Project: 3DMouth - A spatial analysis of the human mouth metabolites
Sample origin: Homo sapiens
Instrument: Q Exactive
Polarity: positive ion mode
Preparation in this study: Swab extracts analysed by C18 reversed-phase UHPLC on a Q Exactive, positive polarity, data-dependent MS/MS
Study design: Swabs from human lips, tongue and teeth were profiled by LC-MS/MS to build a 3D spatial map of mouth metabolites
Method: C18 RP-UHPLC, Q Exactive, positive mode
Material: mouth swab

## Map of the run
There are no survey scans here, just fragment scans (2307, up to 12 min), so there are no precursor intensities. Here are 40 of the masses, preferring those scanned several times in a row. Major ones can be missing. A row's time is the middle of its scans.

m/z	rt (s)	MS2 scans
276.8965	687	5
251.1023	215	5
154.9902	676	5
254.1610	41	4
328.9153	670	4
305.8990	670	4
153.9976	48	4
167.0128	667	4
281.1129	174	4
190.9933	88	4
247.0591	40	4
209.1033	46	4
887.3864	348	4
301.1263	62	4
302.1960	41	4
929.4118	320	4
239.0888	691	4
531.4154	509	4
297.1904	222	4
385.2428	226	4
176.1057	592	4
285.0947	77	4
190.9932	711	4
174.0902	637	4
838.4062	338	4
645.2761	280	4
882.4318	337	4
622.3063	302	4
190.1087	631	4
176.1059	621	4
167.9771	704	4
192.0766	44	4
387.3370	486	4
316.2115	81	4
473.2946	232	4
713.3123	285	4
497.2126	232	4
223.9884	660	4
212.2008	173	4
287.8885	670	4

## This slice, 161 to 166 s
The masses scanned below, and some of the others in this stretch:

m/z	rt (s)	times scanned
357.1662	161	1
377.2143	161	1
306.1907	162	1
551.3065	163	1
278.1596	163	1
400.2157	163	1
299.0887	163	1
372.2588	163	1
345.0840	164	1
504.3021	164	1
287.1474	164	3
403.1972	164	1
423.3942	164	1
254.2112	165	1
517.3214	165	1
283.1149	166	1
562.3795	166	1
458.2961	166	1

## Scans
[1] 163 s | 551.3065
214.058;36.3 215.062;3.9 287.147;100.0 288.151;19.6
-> C26H40N8NaO4+; most likely C13H20N4O2 as [2M+Na]+. No structure assigned. Confidence 0.86. Class: Benzene and substituted derivatives. Another ion of the same compound would help confirm this.

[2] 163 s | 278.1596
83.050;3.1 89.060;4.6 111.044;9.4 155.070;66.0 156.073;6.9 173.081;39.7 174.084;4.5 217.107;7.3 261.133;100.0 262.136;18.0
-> [M+NH4]+ of C12H20O6; best candidate, uncertain: 1,4,7,10-tetraoxacyclohexadecane-11,16-dione, O=C1CCCCC(=O)OCCOCCOCCO1. Confidence 0.61.
Peaks:
  89.060 C4H9O2+ (C8H15NO4 lost)
  111.044 C6H7O2+
  217.107 C10H17O5+ (C2H7NO lost)
  261.133 C12H21O6+ (NH3 lost)
Possible structures for C12H20O6 [M+NH4]+ (probability):
  1,4,7,10-tetraoxacyclohexadecane-11,16-dione, O=C1CCCCC(=O)OCCOCCOCCO1 61%
  none of these 39%

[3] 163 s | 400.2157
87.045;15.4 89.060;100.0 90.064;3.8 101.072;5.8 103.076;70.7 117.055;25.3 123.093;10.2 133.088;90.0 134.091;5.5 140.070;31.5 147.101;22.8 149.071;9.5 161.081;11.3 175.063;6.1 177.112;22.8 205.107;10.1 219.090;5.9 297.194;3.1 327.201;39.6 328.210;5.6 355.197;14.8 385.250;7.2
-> Losses from the precursor: CH3NO to 355.197. Fragments with one fitting formula: 123.093 C7H11N2+, 117.055 C5H9O3+, 101.072 C4H9N2O+, 89.060 C4H9O2+, 87.045 C4H7O2+. No formula scored well. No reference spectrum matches.

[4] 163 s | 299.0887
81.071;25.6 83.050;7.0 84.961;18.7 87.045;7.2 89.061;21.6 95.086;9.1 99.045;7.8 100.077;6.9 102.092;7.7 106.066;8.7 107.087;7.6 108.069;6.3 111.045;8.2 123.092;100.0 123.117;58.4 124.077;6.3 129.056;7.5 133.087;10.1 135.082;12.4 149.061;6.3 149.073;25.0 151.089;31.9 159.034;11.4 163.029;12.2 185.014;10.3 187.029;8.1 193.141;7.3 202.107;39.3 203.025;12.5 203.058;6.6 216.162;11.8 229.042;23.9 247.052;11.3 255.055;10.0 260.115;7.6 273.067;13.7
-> Comes out with scan 2, and the two masses fit one molecule, C12H20O6, as [M+NH4]+ there and [M+K]+ here. So this ion is probably C12H20KO6+.

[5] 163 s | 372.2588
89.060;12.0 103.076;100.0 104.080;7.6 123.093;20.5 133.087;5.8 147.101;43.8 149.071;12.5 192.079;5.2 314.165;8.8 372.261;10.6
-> [M+NH4]+ of C16H34O8, probably COCCOCCOCCOCCOCCOCCOCCOC. Confidence 0.79. Class: Organooxygen compounds.
Peaks:
  89.060 C4H9O2+ (*COCCOC)
  103.076 C5H11O2+ (*CCOCCOC)
  147.101 C7H15O3+ (*CCOCCOCCOC)
  372.261 C16H38NO8+ (precursor)
Possible structures for C16H34O8 [M+NH4]+ (probability):
  COCCOCCOCCOCCOCCOCCOCCOC 79%
  none of these 21%

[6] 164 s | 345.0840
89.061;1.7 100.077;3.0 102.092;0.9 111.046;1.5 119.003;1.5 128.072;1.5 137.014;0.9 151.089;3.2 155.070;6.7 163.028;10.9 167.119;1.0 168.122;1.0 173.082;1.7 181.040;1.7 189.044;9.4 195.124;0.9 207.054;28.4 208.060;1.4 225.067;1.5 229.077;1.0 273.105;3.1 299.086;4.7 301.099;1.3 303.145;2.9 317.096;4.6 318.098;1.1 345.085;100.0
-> Fragments with one fitting formula: 111.046 C6H7O2+, 89.061 C4H9O2+. No formula scored well. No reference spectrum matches.

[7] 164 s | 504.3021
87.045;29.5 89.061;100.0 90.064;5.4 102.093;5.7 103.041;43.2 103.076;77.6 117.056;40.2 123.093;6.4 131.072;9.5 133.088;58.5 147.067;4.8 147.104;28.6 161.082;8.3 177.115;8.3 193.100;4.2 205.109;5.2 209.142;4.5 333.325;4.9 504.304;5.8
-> C21H46NO12+; most likely C21H42O12 as [M+NH4]+. No structure assigned. Confidence 0.72. Class: Carboxylic acids and derivatives.
Peaks:
  87.045 C4H7O2+
  89.061 C4H9O2+
  103.041 C4H7O3+
  103.076 C5H11O2+
  117.056 C5H9O3+
  131.072 C6H11O3+
  147.067 C6H11O4+
  147.104 C7H15O3+
  161.082 C7H13O4+
  205.109 C9H17O5+
  504.304 C21H46NO12+ (precursor)
Possible structures for C21H42O12 [M+NH4]+ (probability):
  COC(=O)COCCOCCOCCOCCOCCOCCOCCOCCOCCO 21%
  none of these 79%

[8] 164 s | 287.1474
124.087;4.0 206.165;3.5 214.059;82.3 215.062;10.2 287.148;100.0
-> Elutes with scan 1, and together they fit one molecule, C13H20N4O2, as [2M+Na]+ there and [M+Na]+ here. The ion is then C13H20N4NaO2+.
Peaks:
  124.087 C6H10N3+ (C7H10NNaO2 lost)
  206.165 C12H20N3+ (CNNaO2 lost)
  214.059 C9H9N3NaO2+ (C4H11N lost)
  287.148 C13H20N4NaO2+ (precursor)

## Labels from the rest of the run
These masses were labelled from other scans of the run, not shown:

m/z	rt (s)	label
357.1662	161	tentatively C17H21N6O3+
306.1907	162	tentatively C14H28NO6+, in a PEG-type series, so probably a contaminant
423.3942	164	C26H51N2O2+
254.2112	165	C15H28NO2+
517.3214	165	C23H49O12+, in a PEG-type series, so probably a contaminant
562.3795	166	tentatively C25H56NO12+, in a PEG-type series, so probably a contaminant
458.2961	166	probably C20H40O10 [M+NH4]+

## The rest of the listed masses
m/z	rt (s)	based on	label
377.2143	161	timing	probably [M+Na]+ of the molecule that gives 372.2588 (likely COCCOCCOCCOCCOCCOCCOCCOC), usually a lab contaminant
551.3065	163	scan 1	probably C13H20N4O2 [2M+Na]+
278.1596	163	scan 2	tentatively 1,4,7,10-tetraoxacyclohexadecane-11,16-dione, C12H20O6 [M+NH4]+, usually a lab contaminant
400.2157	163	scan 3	not assigned
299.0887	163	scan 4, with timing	probably [M+K]+ of the molecule that gives 278.1596 (tentatively 1,4,7,10-tetraoxacyclohexadecane-11,16-dione), usually a lab contaminant
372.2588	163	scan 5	likely COCCOCCOCCOCCOCCOCCOCCOC, C16H34O8 [M+NH4]+, usually a lab contaminant
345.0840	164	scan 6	not assigned
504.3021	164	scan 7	probably C21H42O12 [M+NH4]+
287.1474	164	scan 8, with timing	probably [M+Na]+ of the molecule that gives 551.3065 (C13H20N4O2)
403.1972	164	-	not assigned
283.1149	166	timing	probably [M+Na]+ of the molecule that gives 278.1596 (tentatively 1,4,7,10-tetraoxacyclohexadecane-11,16-dione), usually a lab contaminant

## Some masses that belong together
- At 163 s, 2 masses probably come from one molecule, C13H20N4O2: 551.3065 [2M+Na]+ and 287.1474 [M+Na]+.
- At 163 s, 3 masses probably come from one molecule, tentatively 1,4,7,10-tetraoxacyclohexadecane-11,16-dione (C12H20O6), usually a lab contaminant: 278.1596 [M+NH4]+, 283.1149 [M+Na]+ and 299.0887 [M+K]+.
- At 163 s, 2 masses probably come from one molecule, likely COCCOCCOCCOCCOCCOCCOCCOC (C16H34O8), usually a lab contaminant: 372.2588 [M+NH4]+ and 377.2143 [M+Na]+.